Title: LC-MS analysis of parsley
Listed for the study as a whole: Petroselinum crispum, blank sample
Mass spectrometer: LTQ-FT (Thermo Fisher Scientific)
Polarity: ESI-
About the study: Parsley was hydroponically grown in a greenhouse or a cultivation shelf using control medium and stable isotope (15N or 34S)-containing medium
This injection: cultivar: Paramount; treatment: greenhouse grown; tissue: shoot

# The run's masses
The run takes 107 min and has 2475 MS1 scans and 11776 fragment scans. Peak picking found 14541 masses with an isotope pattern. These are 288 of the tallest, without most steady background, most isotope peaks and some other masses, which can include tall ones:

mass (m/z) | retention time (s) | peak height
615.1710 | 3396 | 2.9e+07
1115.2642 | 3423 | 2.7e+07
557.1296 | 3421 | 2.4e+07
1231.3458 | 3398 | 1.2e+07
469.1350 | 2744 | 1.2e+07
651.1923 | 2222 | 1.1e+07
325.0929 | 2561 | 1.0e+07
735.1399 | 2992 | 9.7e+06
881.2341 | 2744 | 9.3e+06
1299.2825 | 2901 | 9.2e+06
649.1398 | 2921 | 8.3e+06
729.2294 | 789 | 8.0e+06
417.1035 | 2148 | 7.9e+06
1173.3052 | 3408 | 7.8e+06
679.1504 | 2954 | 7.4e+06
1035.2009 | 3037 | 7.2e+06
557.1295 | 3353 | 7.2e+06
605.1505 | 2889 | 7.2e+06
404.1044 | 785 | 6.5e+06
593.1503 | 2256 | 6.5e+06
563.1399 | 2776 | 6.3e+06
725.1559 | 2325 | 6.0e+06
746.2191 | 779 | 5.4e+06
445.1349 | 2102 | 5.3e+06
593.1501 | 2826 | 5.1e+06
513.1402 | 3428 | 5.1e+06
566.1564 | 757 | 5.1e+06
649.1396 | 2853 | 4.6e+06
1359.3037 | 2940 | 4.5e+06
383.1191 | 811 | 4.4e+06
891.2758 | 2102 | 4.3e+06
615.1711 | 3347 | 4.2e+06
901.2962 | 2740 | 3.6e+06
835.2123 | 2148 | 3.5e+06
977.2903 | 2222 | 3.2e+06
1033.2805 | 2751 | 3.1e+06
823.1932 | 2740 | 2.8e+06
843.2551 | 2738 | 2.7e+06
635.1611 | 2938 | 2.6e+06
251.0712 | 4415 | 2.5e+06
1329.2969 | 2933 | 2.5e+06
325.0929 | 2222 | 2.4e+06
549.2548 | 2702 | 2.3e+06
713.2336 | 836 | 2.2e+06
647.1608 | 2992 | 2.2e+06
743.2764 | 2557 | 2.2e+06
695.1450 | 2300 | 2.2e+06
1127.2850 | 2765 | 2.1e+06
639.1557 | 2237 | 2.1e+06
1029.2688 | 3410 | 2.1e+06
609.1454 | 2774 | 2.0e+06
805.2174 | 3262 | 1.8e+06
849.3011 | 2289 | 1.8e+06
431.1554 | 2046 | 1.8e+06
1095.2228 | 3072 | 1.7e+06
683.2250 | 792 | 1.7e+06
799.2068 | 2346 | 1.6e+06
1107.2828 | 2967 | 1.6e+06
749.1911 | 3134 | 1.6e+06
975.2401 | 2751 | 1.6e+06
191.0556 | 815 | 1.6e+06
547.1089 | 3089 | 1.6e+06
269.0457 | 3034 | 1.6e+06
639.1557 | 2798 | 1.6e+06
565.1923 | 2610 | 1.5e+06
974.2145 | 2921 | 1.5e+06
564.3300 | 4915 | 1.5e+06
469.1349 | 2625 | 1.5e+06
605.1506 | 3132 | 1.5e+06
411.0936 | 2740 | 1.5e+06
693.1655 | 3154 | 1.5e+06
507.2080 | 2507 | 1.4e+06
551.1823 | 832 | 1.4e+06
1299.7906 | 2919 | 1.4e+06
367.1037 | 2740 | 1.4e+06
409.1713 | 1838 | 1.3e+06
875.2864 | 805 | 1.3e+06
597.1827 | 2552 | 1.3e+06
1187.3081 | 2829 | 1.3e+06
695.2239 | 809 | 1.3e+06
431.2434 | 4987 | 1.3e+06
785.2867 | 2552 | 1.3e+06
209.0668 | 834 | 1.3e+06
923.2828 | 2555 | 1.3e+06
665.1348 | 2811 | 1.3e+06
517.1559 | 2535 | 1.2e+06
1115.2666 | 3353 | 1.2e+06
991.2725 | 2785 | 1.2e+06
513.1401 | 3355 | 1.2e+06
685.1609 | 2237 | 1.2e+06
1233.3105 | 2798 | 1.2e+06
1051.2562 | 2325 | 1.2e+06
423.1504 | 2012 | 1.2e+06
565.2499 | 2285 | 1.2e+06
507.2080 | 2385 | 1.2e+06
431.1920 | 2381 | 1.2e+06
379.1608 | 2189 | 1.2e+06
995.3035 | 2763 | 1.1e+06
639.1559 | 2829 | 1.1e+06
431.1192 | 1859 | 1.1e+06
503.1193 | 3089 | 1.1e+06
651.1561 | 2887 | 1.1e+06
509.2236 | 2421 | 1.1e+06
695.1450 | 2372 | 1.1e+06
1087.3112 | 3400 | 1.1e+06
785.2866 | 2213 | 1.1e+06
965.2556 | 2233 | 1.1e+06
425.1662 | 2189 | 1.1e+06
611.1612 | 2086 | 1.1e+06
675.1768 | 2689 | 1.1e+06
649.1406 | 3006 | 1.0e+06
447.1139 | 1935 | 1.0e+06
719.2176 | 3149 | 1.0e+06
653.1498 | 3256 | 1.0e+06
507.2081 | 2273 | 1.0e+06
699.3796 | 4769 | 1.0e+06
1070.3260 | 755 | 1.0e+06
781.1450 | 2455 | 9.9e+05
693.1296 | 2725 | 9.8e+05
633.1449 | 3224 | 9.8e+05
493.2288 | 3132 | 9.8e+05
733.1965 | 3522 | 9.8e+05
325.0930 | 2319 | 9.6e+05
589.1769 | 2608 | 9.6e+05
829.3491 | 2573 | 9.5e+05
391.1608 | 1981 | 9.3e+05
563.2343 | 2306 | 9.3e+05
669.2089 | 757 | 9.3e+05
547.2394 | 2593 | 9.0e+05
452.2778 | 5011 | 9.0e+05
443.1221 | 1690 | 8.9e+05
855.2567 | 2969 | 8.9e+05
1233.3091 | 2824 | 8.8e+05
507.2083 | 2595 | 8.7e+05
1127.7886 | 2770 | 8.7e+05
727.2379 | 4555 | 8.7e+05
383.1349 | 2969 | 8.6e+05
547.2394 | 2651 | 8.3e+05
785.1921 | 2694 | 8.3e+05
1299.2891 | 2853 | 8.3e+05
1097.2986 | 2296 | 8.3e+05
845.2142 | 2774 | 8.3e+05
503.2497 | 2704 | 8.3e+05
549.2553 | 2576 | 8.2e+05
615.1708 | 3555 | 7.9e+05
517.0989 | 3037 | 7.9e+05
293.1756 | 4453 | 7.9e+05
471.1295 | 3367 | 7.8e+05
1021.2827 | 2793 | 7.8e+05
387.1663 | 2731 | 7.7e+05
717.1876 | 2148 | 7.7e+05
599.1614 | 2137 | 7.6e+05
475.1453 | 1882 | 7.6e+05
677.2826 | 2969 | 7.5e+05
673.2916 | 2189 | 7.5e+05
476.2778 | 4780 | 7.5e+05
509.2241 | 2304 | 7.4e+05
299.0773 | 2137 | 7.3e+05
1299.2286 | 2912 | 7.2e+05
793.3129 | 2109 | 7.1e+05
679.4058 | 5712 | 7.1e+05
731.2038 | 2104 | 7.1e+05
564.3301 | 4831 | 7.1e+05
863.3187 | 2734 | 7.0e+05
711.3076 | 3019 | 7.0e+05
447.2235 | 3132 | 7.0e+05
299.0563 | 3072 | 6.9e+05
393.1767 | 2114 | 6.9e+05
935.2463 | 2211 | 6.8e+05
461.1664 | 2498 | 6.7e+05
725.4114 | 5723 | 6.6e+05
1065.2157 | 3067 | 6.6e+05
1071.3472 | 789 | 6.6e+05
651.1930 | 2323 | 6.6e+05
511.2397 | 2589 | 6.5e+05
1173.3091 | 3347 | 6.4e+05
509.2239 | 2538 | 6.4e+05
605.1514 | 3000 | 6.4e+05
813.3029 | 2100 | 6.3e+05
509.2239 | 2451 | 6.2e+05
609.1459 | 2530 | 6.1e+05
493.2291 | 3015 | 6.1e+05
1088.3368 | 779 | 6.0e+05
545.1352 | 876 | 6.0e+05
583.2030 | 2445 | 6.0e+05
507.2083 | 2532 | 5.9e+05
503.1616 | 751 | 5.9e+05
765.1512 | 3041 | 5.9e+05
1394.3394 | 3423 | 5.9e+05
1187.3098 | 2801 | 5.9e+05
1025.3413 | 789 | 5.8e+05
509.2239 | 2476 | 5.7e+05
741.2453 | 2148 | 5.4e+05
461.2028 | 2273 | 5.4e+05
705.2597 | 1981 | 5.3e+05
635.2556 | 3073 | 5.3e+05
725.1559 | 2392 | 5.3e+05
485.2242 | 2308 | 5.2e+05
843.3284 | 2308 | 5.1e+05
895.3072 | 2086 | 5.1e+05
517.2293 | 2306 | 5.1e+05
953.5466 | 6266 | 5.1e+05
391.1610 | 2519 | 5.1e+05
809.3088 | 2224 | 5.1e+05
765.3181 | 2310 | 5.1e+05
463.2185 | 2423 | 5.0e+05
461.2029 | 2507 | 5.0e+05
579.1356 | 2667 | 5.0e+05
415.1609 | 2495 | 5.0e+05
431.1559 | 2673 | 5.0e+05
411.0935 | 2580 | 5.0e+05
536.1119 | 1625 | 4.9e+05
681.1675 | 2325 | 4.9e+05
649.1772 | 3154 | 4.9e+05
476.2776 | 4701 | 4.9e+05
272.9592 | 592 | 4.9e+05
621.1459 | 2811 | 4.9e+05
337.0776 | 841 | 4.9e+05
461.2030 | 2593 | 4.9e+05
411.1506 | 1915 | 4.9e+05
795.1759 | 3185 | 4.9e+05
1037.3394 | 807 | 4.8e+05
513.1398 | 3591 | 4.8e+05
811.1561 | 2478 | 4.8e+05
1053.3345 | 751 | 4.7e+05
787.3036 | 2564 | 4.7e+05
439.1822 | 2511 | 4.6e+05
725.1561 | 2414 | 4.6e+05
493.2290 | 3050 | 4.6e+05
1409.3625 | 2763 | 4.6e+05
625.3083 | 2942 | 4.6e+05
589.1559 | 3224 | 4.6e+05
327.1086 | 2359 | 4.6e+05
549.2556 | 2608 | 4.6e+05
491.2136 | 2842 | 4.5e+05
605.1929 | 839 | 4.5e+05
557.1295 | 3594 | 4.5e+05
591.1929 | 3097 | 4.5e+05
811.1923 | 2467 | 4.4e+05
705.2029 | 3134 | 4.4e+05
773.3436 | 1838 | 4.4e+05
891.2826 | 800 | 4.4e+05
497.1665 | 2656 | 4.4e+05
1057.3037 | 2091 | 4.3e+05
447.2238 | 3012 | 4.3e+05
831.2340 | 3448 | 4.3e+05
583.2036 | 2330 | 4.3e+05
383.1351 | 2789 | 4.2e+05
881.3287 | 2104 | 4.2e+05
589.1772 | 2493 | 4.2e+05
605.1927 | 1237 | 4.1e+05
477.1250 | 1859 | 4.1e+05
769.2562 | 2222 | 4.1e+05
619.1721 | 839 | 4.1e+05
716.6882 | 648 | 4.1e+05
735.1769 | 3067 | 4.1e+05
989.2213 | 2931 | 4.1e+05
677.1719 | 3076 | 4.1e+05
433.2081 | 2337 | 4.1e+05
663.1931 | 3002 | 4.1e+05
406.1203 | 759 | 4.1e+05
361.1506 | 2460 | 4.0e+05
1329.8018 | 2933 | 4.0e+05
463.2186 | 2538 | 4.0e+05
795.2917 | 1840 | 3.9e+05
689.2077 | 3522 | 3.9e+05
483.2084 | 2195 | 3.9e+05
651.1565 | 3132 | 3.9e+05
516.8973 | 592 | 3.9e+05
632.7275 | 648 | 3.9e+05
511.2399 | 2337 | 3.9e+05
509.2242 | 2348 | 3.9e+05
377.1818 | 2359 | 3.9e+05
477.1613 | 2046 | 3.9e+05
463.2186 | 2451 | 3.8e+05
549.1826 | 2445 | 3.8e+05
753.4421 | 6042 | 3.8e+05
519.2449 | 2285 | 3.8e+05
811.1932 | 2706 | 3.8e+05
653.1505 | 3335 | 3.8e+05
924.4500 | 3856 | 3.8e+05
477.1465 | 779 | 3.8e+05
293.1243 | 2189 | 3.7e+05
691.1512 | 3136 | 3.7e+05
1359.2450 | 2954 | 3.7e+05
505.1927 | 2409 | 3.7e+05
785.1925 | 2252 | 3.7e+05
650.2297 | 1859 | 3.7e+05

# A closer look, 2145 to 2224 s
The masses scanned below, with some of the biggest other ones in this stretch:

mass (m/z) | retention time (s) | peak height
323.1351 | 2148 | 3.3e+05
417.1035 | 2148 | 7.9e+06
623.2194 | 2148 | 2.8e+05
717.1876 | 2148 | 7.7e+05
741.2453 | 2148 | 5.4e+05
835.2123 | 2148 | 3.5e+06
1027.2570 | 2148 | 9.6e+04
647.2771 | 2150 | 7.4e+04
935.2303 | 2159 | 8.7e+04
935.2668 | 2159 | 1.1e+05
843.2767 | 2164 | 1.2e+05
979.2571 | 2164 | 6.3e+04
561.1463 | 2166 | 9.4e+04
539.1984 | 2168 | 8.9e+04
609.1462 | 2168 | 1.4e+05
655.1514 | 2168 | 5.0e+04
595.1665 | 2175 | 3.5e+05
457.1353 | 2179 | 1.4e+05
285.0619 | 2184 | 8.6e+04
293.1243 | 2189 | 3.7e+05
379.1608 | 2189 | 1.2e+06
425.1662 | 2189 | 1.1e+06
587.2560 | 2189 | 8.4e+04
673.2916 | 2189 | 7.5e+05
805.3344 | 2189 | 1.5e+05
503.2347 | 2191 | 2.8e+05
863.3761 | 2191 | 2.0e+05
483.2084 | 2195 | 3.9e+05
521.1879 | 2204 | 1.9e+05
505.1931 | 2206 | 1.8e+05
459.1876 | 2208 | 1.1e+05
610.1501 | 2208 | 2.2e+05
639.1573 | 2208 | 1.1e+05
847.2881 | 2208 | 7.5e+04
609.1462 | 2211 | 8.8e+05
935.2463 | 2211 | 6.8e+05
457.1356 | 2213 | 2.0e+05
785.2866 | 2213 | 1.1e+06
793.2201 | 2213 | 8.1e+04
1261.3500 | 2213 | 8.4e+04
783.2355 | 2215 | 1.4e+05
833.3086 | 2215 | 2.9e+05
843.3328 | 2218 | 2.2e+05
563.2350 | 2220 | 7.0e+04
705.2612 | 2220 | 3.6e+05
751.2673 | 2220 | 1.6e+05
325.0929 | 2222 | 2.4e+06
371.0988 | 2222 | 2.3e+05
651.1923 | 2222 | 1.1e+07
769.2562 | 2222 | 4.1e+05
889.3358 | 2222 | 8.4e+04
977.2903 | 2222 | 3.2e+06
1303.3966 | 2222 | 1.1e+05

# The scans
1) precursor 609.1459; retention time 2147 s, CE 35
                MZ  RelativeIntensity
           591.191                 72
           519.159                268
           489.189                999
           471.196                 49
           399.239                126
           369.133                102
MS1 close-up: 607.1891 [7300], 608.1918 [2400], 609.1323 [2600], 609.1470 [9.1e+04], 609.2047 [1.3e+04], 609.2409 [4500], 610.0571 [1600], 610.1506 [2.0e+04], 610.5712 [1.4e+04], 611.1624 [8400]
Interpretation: Ion formula C27H29O16-; adduct and structure open. A better scan would help confirm this. Some main peaks are unassigned, so the spectrum may be mixed.

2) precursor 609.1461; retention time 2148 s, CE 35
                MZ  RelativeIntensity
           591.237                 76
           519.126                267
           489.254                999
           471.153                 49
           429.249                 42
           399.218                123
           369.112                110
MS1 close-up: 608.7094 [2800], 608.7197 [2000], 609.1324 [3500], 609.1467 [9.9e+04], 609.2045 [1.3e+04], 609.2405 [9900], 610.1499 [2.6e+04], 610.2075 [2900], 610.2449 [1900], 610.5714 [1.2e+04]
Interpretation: Ion formula C27H29O16-; adduct and structure open. A better scan would help confirm this. Some main peaks are unassigned, so the spectrum may be mixed.

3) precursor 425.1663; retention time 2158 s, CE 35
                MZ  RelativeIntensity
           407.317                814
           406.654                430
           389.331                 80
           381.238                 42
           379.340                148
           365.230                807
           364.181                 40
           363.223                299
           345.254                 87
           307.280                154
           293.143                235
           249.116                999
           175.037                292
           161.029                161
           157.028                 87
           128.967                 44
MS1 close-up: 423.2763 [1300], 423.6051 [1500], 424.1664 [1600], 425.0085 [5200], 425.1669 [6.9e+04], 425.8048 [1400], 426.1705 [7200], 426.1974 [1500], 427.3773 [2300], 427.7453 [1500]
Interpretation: Tentative composition C17H29O12-. A better scan would help confirm this. Some main peaks are unassigned, so the spectrum may be mixed.

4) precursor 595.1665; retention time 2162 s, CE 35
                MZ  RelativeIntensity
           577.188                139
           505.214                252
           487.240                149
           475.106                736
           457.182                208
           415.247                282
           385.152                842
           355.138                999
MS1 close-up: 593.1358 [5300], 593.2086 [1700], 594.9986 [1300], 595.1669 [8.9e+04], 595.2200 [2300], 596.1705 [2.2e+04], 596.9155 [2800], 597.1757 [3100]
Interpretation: Tentative composition C27H31O15-. Confidence 0.70.
Peaks:
385.152 C18H25O9-
355.138 C17H23O8-
Possible structures for C27H32O15 [M-H]- (probability):
O=C1CC(c2ccc(O)cc2)Oc2cc(OC3OC(CO)C(O)C(O)C3OC3OC(CO)C(O)C(O)C3O)cc(O)c21 17%
O=C1CC(c2ccc(O)cc2)Oc2cc(O)cc(OC3OC(CO)C(O)C(O)C3OC3OC(CO)C(O)C(O)C3O)c21 3%
not listed 80%

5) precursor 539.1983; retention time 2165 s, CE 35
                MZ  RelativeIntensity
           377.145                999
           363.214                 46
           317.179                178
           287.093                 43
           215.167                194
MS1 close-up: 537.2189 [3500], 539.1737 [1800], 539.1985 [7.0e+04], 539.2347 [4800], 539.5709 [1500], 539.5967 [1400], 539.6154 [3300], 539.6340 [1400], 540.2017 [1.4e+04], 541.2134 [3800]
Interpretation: Tentative composition C22H35O15-. Confidence 0.65.
Peaks:
377.145 C16H25O10-
287.093 C16H15O5-

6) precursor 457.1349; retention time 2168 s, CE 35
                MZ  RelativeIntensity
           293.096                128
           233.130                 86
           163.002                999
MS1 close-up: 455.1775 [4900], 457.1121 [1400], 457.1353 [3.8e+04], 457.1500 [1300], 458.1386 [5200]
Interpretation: Formula candidates: C14H26N4O11P- 0.11. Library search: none.

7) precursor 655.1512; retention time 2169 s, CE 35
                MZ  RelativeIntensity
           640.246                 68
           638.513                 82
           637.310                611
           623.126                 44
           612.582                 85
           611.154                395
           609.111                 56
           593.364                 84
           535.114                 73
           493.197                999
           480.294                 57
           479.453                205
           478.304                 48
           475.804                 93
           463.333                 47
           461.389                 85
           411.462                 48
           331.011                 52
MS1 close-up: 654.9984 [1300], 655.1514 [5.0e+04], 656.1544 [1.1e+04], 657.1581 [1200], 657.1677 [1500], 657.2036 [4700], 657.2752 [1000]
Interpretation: Tentative composition C28H31O18-. Some main peaks are unassigned, so the spectrum may be mixed.

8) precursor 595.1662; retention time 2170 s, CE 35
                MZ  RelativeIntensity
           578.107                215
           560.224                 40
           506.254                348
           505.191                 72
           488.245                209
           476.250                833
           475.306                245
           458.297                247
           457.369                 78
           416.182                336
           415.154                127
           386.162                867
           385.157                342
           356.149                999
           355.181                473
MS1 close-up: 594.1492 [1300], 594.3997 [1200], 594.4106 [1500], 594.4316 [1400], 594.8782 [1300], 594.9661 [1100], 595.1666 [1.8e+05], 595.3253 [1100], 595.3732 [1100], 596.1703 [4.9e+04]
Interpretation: Tentative composition C27H31O15-. A better scan would help confirm this. Some main peaks are unassigned, so the spectrum may be mixed.

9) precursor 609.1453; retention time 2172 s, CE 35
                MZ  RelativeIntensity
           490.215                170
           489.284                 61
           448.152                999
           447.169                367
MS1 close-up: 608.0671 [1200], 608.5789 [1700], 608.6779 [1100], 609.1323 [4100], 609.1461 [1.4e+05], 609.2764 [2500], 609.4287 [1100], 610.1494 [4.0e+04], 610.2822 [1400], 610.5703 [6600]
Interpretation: Ion formula C27H29O16-; adduct and structure open. A better scan would help confirm this. Confidence 0.95.

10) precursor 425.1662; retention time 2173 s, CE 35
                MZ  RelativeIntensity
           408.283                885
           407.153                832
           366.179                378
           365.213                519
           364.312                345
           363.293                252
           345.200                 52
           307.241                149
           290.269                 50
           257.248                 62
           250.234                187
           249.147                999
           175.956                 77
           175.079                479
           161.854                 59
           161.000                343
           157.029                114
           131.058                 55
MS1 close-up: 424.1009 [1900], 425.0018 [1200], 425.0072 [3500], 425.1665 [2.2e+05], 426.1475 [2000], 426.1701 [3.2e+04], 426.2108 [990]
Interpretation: Tentative composition C17H29O12-. A better scan would help confirm this. Some main peaks are unassigned, so the spectrum may be mixed.

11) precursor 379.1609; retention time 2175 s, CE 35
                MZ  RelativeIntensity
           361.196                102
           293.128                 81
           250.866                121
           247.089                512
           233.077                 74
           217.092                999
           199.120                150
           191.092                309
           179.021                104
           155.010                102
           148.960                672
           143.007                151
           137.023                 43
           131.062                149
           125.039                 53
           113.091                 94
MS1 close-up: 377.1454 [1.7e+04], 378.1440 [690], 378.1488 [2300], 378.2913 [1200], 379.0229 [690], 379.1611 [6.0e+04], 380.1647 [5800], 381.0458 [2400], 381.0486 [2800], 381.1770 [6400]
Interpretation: Tentative composition C16H27O10-. This ion alone may not settle the call. Some main peaks are unassigned, so the spectrum may be mixed.

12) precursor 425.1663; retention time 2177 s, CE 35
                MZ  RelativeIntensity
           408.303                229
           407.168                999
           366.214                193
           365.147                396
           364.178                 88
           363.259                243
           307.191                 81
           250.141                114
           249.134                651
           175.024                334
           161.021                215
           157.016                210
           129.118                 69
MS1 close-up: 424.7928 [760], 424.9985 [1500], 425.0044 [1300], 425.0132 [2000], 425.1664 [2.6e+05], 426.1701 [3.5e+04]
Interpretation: Tentative composition C17H29O12-. Some main peaks are unassigned, so the spectrum may be mixed.

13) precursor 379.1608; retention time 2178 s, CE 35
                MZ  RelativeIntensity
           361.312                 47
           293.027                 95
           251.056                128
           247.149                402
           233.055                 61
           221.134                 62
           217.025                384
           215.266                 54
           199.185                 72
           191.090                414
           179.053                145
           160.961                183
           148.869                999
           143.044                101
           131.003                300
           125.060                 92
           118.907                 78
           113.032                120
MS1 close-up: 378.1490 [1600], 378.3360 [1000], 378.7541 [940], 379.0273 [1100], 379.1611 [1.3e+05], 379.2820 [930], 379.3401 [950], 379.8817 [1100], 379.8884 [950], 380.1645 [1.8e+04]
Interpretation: Tentative composition C16H27O10-. This ion alone may not settle the call. Some main peaks are unassigned, so the spectrum may be mixed.

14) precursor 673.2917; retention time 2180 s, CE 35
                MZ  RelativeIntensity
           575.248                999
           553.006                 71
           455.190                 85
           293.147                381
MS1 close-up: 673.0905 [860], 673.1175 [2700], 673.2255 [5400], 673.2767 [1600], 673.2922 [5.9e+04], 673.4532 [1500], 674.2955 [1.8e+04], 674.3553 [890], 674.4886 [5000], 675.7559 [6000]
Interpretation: Formula candidates: C41H41N2O7- 0.17. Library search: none.

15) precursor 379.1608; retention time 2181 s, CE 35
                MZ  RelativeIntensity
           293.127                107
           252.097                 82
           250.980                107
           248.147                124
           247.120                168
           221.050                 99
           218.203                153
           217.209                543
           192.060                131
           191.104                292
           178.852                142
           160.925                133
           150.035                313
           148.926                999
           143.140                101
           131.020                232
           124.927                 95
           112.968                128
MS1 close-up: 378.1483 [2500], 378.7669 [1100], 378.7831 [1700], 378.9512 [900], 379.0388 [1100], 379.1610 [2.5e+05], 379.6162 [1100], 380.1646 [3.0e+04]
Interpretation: Tentative composition C16H27O10-. This ion alone may not settle the call. Some main peaks are unassigned, so the spectrum may be mixed.

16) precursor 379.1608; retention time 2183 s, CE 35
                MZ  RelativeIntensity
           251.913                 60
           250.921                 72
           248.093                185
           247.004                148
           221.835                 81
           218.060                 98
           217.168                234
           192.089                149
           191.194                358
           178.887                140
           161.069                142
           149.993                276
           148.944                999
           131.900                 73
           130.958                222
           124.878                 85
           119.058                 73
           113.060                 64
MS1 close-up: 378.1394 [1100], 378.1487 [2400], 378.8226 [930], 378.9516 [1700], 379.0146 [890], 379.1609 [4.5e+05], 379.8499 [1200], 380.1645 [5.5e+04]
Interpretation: Tentative composition C16H27O10-. This ion alone may not settle the call. Some main peaks are unassigned, so the spectrum may be mixed.

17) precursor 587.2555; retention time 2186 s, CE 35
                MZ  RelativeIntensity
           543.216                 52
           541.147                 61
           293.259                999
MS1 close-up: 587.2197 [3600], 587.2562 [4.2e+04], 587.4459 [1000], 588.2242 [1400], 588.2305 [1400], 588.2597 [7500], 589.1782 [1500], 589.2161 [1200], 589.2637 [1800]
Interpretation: Formula candidates: C37H35N2O5- 0.32. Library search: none.

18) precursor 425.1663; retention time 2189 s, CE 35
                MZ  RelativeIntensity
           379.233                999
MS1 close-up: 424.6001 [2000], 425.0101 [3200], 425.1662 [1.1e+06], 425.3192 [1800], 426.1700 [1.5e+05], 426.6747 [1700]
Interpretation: Ion formula C17H29O12-; adduct and structure open. A better scan would help confirm this. Some main peaks are unassigned, so the spectrum may be mixed.

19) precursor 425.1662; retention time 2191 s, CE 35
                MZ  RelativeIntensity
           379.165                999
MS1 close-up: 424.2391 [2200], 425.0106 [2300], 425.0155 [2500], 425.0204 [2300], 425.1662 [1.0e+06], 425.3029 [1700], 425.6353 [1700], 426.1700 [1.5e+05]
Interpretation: Tentative composition C17H29O12-. A better scan would help confirm this.

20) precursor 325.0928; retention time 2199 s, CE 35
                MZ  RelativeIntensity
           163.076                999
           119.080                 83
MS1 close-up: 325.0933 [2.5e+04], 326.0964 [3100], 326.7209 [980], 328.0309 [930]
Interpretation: Tentative composition C15H17O8-. Confidence 0.85.
Peaks:
163.076 C10H11O2-

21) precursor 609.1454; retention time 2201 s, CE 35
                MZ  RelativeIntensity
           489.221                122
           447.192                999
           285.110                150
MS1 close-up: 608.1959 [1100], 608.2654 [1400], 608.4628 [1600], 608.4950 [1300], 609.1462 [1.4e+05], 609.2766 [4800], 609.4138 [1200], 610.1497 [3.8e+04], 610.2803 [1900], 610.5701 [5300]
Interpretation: Tentative composition C27H29O16-. A better scan would help confirm this. Some main peaks are unassigned, so the spectrum may be mixed.

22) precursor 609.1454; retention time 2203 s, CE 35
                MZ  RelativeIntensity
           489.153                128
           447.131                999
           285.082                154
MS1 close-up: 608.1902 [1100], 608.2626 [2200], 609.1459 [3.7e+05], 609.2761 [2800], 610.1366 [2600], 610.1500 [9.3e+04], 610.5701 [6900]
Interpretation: Ion formula C27H29O16-; adduct and structure open. Confidence 0.91.
Peaks:
447.131 C22H23O10-
285.082 C9H17O10-

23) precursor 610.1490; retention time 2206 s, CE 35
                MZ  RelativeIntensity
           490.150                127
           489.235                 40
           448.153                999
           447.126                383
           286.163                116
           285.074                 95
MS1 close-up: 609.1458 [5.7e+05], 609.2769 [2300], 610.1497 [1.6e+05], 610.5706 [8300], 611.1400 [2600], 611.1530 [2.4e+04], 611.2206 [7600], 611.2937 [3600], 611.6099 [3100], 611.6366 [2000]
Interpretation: Ion formula C27H29O16-; adduct and structure open. What was isolated is the M+1 isotope of that ion. Confidence 0.95.

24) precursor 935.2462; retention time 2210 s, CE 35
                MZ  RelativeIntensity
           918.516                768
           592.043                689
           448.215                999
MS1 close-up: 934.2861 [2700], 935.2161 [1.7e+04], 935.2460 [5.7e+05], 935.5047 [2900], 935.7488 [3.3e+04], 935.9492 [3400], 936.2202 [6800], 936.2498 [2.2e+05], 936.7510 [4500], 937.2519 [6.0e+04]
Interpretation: Tentative composition C42H47O24-.

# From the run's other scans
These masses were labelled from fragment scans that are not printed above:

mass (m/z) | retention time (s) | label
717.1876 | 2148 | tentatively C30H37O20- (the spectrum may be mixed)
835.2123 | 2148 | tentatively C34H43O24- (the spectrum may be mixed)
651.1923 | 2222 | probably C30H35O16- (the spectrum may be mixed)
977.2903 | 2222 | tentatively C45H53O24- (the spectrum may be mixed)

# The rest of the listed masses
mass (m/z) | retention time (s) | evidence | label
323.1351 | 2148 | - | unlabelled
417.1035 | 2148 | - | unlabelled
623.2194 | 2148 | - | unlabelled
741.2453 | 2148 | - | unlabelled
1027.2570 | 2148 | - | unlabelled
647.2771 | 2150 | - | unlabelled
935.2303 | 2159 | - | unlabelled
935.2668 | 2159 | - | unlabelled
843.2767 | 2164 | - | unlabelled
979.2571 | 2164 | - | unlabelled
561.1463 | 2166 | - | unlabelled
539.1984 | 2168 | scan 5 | tentatively C22H35O15-
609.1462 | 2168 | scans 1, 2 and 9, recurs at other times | probably C27H29O16- (the spectrum may be mixed) (perhaps background, or a peak's tail)
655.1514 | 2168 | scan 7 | tentatively C28H31O18- (the spectrum may be mixed)
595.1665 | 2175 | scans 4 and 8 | tentatively C27H31O15-
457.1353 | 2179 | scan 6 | unlabelled
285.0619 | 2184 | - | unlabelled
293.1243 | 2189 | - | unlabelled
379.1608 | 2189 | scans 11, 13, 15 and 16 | tentatively C16H27O10- (the spectrum may be mixed)
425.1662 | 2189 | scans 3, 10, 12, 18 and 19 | tentatively C17H29O12- (the spectrum may be mixed)
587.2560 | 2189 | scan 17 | unlabelled
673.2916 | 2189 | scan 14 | unlabelled
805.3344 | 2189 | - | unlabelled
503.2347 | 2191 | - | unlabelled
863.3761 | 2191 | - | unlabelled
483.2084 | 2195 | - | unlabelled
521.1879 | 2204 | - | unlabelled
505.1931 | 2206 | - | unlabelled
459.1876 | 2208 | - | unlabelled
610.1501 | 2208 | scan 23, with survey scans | probably an isotope peak of 609.1462
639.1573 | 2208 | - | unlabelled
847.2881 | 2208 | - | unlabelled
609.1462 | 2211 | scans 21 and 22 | tentatively C27H29O16- (the spectrum may be mixed)
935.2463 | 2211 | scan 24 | tentatively C42H47O24-
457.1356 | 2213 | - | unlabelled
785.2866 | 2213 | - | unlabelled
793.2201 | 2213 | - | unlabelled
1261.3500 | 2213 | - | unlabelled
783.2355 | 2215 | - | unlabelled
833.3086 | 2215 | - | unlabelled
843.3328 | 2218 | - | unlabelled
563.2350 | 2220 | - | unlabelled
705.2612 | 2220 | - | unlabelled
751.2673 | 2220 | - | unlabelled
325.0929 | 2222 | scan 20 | tentatively C15H17O8-
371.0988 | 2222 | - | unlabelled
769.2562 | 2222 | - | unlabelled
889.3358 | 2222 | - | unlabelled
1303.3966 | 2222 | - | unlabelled